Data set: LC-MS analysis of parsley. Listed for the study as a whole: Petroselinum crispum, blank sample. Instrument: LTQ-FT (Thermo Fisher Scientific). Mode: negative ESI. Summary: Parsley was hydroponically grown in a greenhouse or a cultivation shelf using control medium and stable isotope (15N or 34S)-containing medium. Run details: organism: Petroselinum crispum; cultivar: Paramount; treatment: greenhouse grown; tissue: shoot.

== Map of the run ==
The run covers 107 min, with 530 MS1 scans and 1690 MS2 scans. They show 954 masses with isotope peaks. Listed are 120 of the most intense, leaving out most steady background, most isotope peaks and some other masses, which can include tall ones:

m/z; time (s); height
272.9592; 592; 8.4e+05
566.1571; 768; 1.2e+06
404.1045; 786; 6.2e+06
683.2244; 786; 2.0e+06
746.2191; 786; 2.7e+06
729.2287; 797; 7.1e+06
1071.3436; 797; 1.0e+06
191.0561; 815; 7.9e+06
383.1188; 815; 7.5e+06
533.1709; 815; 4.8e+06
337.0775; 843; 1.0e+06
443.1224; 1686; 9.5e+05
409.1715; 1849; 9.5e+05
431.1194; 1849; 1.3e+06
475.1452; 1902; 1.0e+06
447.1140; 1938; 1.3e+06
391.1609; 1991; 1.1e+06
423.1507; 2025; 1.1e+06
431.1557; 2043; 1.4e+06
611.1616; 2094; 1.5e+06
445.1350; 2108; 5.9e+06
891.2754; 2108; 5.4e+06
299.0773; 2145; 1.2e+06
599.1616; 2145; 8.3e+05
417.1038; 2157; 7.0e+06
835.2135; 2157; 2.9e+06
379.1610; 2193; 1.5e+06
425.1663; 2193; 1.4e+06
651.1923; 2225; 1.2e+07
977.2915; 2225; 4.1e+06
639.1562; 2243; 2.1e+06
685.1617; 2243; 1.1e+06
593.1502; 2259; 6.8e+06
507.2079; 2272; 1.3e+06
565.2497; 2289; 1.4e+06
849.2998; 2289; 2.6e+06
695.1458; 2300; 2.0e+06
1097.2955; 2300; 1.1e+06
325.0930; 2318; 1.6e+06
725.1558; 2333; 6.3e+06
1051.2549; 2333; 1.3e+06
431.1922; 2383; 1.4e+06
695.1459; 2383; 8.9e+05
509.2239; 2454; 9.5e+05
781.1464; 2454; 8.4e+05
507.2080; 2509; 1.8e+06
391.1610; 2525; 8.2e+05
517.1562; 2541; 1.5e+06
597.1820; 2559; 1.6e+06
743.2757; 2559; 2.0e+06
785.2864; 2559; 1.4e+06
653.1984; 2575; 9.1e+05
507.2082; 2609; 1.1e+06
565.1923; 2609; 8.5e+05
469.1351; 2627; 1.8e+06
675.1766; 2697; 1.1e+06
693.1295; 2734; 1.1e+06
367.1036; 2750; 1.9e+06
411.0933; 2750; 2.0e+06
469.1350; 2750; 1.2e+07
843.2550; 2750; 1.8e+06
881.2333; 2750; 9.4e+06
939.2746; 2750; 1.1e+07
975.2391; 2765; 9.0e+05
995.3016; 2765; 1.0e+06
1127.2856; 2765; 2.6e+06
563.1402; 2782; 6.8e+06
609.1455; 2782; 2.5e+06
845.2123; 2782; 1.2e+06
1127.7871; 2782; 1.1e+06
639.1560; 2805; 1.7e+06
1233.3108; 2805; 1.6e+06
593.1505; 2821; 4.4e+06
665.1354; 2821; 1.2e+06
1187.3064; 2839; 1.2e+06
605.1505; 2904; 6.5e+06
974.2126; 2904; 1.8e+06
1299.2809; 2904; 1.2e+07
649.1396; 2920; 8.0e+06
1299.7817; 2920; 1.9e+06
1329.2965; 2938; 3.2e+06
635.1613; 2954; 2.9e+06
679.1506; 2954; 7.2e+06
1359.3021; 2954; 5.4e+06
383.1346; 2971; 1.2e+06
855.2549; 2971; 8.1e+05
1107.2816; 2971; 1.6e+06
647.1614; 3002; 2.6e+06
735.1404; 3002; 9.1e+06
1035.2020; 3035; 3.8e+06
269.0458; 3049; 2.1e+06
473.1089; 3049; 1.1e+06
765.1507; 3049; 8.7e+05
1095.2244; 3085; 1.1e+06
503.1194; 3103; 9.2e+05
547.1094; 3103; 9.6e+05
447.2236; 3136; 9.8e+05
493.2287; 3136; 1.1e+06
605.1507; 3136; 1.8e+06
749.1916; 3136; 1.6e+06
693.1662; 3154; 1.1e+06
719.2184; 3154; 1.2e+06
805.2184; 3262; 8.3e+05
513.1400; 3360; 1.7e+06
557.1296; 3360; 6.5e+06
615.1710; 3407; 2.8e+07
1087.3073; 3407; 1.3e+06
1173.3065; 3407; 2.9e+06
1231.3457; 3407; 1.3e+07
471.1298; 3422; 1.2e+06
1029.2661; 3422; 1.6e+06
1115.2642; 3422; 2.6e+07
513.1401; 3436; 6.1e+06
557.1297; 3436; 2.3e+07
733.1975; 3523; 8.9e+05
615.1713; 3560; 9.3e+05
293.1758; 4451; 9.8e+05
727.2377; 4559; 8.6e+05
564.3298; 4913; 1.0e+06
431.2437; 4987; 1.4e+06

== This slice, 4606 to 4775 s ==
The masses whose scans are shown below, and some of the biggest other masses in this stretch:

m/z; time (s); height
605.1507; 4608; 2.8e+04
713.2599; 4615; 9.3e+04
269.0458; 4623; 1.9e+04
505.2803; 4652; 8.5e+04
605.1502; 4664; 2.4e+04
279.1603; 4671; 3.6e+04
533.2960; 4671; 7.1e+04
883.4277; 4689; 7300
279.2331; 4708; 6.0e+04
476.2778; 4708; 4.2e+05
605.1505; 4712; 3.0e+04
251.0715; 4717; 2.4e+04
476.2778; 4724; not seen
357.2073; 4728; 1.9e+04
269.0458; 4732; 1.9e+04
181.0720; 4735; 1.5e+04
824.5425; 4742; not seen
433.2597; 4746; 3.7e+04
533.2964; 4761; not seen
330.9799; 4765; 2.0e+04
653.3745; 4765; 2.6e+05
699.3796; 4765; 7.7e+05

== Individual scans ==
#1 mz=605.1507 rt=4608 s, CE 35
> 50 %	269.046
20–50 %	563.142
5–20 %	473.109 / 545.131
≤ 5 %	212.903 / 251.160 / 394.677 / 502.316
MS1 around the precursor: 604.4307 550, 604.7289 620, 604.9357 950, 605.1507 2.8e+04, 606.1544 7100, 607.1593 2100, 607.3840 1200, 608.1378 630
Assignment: Composition C28H29O15-; not identified further.
Peaks: 269.046 = C15H9O5- | 473.109 = C23H21O11- | 545.131 = C26H25O13- loss of C2H4O2 | 563.142 = C26H27O14- loss of C2H2O

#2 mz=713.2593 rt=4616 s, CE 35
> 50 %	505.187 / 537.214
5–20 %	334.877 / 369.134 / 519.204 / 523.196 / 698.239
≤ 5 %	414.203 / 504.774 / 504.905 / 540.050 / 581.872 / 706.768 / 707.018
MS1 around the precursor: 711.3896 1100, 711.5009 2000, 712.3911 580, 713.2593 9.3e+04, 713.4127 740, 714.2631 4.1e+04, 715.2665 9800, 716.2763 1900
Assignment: Ion C40H41O12-, likely [M-H]- of C40H42O12; structure open.
Candidates for C40H42O12 [M-H]-, with the chance of each: COc1cc(C=CC(=O)OCC(Cc2ccc(O)c(OC)c2)C(COC(=O)C=Cc2ccc(O)c(OC)c2)Cc2ccc(O)c(OC)c2)ccc1O, p=0.47 | COc1ccc(C=CC(=O)OCC(Cc2ccc(O)c(OC)c2)C(COC(=O)C=Cc2ccc(O)c(OC)c2)Cc2ccc(O)c(OC)c2)cc1O, p=0.04 | other, p=0.49
Peaks: 369.134 = C21H21O6- | 505.187 = C29H29O8- | 519.204 = C30H31O8- | 523.196 = C29H31O9- | 537.214 = C30H33O9-

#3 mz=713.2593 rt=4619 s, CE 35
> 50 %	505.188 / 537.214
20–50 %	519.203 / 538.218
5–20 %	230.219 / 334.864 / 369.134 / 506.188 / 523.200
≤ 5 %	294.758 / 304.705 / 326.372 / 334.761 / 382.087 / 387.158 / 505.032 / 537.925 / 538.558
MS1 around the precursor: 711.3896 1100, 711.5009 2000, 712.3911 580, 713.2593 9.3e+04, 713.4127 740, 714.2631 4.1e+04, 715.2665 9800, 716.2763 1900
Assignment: Ion C40H41O12-, likely [M-H]- of C40H42O12; structure open.
Candidates for C40H42O12 [M-H]-, with the chance of each: COc1cc(C=CC(=O)OCC(Cc2ccc(O)c(OC)c2)C(COC(=O)C=Cc2ccc(O)c(OC)c2)Cc2ccc(O)c(OC)c2)ccc1O, p=0.47 | COc1ccc(C=CC(=O)OCC(Cc2ccc(O)c(OC)c2)C(COC(=O)C=Cc2ccc(O)c(OC)c2)Cc2ccc(O)c(OC)c2)cc1O, p=0.04 | other, p=0.49
Peaks: 369.134 = C21H21O6- | 505.188 = C29H29O8- | 519.203 = C30H31O8- | 523.200 = C29H31O9- | 537.214 = C30H33O9-

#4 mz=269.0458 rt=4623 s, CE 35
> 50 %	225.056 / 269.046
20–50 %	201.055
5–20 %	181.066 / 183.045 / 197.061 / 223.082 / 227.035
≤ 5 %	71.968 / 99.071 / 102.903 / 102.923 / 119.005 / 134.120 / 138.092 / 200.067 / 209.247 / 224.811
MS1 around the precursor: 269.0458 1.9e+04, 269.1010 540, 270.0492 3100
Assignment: Ion C15H9O5-, likely [M-H]- of C15H10O5; structure open.
Candidates for C15H10O5 [M-H]-, with the chance of each: 3-(2,4-dihydroxyphenyl)-7-hydroxychromen-2-one, O=c1oc2cc(O)ccc2cc1-c1ccc(O)cc1O (in silico), p=0.05 | Pelargonidin, [O-]c1cc2c(O)cc(O)cc2[o+]c1-c1ccc(O)cc1, p=0.05 | 6,8-dihydroxy-3-(4-hydroxyphenyl)isochromen-1-one, O=c1oc(-c2ccc(O)cc2)cc2cc(O)cc(O)c12, p=0.04 | other, p=0.86
Peaks: 181.066 = C13H9O- loss of C2O4 | 183.045 = C12H7O2- loss of C3H2O3 | 197.061 = C13H9O2- loss of C2O3 | 225.056 = C14H9O3- loss of CO2 | 227.035 = C13H7O4- loss of C2H2O | 269.046 = C15H9O5- precursor

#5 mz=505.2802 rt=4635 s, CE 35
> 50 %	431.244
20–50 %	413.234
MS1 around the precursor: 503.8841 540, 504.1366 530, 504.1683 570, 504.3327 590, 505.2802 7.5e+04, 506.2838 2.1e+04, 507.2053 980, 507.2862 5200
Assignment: Composition C28H41O8-; not identified further.
Peaks: 413.234 = C25H33O5- loss of C3H8O3 | 431.244 = C25H35O6- loss of C3H6O2

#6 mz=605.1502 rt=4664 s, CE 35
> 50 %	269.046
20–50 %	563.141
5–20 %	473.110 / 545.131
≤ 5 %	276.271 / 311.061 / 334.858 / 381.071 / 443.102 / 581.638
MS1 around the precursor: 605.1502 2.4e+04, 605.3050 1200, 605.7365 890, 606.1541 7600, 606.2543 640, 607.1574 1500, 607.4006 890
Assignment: Composition C28H29O15-; not identified further.
Peaks: 269.046 = C15H9O5- | 473.110 = C23H21O11- | 545.131 = C26H25O13- loss of C2H4O2 | 563.141 = C26H27O14- loss of C2H2O

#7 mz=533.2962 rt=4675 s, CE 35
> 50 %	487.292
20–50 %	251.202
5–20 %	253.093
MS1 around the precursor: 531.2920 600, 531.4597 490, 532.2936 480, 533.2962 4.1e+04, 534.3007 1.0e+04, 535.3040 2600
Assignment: Composition C26H45O11-; not identified further.
Peaks: 251.202 = C16H27O2- | 253.093 = C9H17O8- | 487.292 = C25H43O9- loss of CH2O2

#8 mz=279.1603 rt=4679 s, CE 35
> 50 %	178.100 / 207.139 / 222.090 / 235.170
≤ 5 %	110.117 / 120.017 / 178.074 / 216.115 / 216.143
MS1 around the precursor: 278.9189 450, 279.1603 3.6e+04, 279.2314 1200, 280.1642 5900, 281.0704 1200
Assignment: Ion C16H23O4-, likely [M-H]- of C16H24O4; structure open.
Peaks: 178.100 = C11H14O2-• | 207.139 = C13H19O2- loss of C3H4O2 | 222.090 = C12H14O4-• | 235.170 = C15H23O2- loss of CO2

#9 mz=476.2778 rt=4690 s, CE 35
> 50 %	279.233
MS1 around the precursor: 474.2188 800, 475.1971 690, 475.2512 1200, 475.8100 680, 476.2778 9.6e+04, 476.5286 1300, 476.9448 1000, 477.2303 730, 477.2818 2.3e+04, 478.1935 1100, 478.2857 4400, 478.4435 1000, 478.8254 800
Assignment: Ion C23H43NO7P-, likely [M-H]- of C23H44NO7P; structure open. Class: Glycerophospholipids.
Peaks: 279.233 = C18H31O2-

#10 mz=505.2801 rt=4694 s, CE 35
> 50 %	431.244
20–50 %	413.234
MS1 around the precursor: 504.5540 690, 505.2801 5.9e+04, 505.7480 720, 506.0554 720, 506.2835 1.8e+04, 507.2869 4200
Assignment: Composition C28H41O8-; not identified further.
Peaks: 413.234 = C25H33O5- loss of C3H8O3 | 431.244 = C25H35O6- loss of C3H6O2

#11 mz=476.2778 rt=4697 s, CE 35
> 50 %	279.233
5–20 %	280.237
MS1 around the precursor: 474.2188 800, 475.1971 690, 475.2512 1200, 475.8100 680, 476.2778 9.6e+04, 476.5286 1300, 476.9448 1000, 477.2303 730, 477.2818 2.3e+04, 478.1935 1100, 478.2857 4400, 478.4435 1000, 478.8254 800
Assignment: Ion C23H43NO7P-, likely [M-H]- of C23H44NO7P; structure open. Class: Glycerophospholipids.
Peaks: 279.233 = C18H31O2-

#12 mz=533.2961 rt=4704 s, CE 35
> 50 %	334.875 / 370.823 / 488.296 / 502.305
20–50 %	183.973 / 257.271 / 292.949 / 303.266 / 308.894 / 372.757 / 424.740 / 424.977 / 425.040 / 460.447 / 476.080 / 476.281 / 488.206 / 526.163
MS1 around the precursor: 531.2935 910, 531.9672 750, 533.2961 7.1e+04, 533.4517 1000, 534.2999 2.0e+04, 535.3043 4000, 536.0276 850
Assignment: Tentative composition C26H45O11-. Another ion of the same compound would help confirm this. Much of the strong signal is not assigned to this ion.

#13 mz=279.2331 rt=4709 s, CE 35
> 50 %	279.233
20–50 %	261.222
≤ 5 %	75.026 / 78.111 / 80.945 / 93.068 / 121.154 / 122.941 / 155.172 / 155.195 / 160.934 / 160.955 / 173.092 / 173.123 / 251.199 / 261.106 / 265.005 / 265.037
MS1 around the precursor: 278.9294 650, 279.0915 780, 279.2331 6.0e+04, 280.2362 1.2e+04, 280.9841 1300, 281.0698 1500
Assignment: This mass peaks at the same time as that of scan 9, whose fragments include this mass, so it may be a piece formed before the scan. Going by this scan only: Composition C18H31O2-; not identified further.
Peaks: 261.222 = C18H29O- loss of H2O | 279.233 = C18H31O2- precursor

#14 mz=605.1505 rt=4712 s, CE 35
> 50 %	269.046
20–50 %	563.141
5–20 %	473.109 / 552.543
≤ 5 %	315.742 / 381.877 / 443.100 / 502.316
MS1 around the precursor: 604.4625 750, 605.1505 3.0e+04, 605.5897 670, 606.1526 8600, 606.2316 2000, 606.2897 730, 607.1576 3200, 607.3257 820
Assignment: Ion C28H29O15-, likely [M-H]- of C28H30O15; structure open.
Candidates for C28H30O15 [M-H]-, with the chance of each: 6''-Acetylapiin, CC(=O)OCC1OC(Oc2cc(O)c3c(=O)cc(-c4ccc(O)cc4)oc3c2)C(OC2OCC(O)(CO)C2O)C(O)C1O, p=0.15 | other, p=0.85
Peaks: 269.046 = C15H9O5- | 473.109 = C23H21O11- | 563.141 = C26H27O14- loss of C2H2O

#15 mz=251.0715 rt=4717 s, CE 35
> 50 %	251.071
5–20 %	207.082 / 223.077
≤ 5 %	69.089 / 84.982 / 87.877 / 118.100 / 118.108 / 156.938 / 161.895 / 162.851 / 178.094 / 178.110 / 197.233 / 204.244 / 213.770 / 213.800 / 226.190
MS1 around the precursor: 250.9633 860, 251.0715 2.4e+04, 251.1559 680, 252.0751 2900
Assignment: Tentative composition C16H11O3-.

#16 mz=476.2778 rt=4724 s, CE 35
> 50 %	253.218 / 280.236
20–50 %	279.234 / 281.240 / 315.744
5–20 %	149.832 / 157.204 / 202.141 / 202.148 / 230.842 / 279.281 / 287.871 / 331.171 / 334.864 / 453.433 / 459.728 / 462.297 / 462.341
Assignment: Tentative composition C23H43NO7P-.

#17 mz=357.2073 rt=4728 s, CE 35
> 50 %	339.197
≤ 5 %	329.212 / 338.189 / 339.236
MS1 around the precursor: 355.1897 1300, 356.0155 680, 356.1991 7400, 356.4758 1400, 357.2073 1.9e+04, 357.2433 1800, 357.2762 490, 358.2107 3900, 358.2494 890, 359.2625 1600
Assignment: Ion C22H29O4-, likely [M-H]- of C22H30O4; structure open.
Peaks: 329.212 = C21H29O3- loss of CO | 339.197 = C22H27O3- loss of H2O

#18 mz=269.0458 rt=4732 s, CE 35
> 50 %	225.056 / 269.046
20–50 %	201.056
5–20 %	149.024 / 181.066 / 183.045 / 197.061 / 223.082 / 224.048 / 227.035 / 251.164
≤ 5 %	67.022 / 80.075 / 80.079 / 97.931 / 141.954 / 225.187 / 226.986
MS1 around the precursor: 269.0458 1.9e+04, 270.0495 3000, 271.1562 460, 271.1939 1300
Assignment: Ion C15H9O5-, likely [M-H]- of C15H10O5; structure open.
Candidates for C15H10O5 [M-H]-, with the chance of each: 3-(2,4-dihydroxyphenyl)-7-hydroxychromen-2-one, O=c1oc2cc(O)ccc2cc1-c1ccc(O)cc1O (in silico), p=0.05 | Pelargonidin, [O-]c1cc2c(O)cc(O)cc2[o+]c1-c1ccc(O)cc1, p=0.05 | 6,8-dihydroxy-3-(4-hydroxyphenyl)isochromen-1-one, O=c1oc(-c2ccc(O)cc2)cc2cc(O)cc(O)c12, p=0.04 | other, p=0.86
Peaks: 149.024 = C8H5O3- | 181.066 = C13H9O- loss of C2O4 | 183.045 = C12H7O2- loss of C3H2O3 | 197.061 = C13H9O2- loss of C2O3 | 225.056 = C14H9O3- loss of CO2 | 227.035 = C13H7O4- loss of C2H2O | 269.046 = C15H9O5- precursor

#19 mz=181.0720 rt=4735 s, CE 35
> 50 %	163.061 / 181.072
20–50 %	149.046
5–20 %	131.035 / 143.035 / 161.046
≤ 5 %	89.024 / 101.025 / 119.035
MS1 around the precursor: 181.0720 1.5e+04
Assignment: [M-H]- of C6H14O6; probably Mannitol, OCC(O)C(O)C(O)C(O)CO or a near isomer.
Peaks: 89.024 = C3H5O3- loss of C3H8O3 | 131.035 = C5H7O4- | 149.046 = C5H9O5- loss of CH4O | 163.061 = C6H11O5- loss of H2O | 181.072 = C6H13O6- precursor

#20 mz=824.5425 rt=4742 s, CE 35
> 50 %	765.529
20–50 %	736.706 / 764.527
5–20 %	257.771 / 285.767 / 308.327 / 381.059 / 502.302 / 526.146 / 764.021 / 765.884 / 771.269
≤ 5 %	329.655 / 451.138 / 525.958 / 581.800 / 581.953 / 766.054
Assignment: A weak lead: PE 38:5, C43H76NO8P, [M+CH3COO]-.
Peaks: 764.527 = C43H75NO8P- loss of C2H4O2 | 765.529 = C43H76NO8P-•

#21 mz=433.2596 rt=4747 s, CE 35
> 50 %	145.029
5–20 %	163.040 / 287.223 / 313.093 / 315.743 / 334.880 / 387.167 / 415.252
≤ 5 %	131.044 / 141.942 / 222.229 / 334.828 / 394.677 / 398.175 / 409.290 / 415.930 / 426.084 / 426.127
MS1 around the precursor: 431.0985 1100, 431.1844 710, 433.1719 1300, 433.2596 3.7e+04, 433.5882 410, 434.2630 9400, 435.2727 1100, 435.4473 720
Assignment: Tentative composition C25H37O6-.
Peaks: 145.029 = C9H5O2- | 163.040 = C9H7O3- | 287.223 = C16H31O4-

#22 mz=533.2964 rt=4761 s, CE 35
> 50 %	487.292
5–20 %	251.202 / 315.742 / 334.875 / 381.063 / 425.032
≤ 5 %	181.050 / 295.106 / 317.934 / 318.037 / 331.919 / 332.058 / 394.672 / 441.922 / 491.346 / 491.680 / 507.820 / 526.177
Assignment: Composition C26H45O11-; not identified further.
Peaks: 251.202 = C16H27O2- | 487.292 = C25H43O9- loss of CH2O2

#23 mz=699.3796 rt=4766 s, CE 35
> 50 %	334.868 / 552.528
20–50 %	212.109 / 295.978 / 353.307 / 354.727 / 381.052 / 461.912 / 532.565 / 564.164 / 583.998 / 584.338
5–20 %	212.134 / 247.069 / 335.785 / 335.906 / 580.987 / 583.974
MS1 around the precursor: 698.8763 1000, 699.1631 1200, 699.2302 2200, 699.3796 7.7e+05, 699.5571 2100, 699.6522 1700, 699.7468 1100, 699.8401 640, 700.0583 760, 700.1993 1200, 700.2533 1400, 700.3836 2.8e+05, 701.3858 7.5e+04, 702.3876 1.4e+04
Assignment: Tentative composition C32H59O16-. Another ion of the same compound would help confirm this. Much of the strong signal is not assigned to this ion.

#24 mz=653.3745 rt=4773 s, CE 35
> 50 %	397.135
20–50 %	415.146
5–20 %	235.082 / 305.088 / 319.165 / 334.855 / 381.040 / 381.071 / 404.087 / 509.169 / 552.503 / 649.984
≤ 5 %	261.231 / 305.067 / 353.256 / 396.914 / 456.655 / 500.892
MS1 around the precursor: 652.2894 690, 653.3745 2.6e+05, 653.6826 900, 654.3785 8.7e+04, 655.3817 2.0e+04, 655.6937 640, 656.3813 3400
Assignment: Tentative composition C31H57O14-.
Peaks: 235.082 = C9H15O7- | 305.088 = C12H17O9- | 397.135 = C15H25O12- | 415.146 = C15H27O13-

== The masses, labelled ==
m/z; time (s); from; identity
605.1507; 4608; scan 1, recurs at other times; C28H29O15- (perhaps background, or a peak's tail)
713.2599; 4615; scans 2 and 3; probably C40H42O12 [M-H]-
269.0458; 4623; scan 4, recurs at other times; probably C15H10O5 [M-H]- (perhaps background, or a peak's tail)
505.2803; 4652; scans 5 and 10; C28H41O8-
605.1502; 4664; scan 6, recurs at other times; C28H29O15- (perhaps background, or a peak's tail)
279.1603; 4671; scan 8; probably C16H24O4 [M-H]-
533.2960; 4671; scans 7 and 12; C26H45O11-
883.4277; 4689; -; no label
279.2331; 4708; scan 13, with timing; C18H31O2-, probably an in-source fragment of the molecule that gives 476.2778 (C23H44NO7P)
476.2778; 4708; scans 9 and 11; probably C23H44NO7P [M-H]-
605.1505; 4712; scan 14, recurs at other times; probably C28H30O15 [M-H]- (perhaps background, or a peak's tail)
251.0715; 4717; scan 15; tentatively C16H11O3-
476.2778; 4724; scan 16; tentatively C23H43NO7P- (not in the survey scan, so doubtful)
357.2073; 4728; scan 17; probably C22H30O4 [M-H]-
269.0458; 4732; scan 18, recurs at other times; probably C15H10O5 [M-H]- (perhaps background, or a peak's tail)
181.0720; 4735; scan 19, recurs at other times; likely Mannitol or an isomer, C6H14O6 [M-H]- (perhaps background, or a peak's tail)
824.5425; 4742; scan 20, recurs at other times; tentatively PE 38:5, C43H76NO8P [M+CH3COO]- (not in the survey scan, so doubtful) (perhaps background, or a peak's tail)
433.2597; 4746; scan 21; tentatively C25H37O6-
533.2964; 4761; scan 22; C26H45O11- (not in the survey scan, so doubtful)
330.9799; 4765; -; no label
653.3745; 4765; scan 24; tentatively C31H57O14-
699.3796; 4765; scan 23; tentatively C32H59O16- (the spectrum may be mixed)

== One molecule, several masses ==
- At 4708 s, 2 masses probably come from one molecule, C23H44NO7P: 476.2778 [M-H]- and 279.2331 fragment.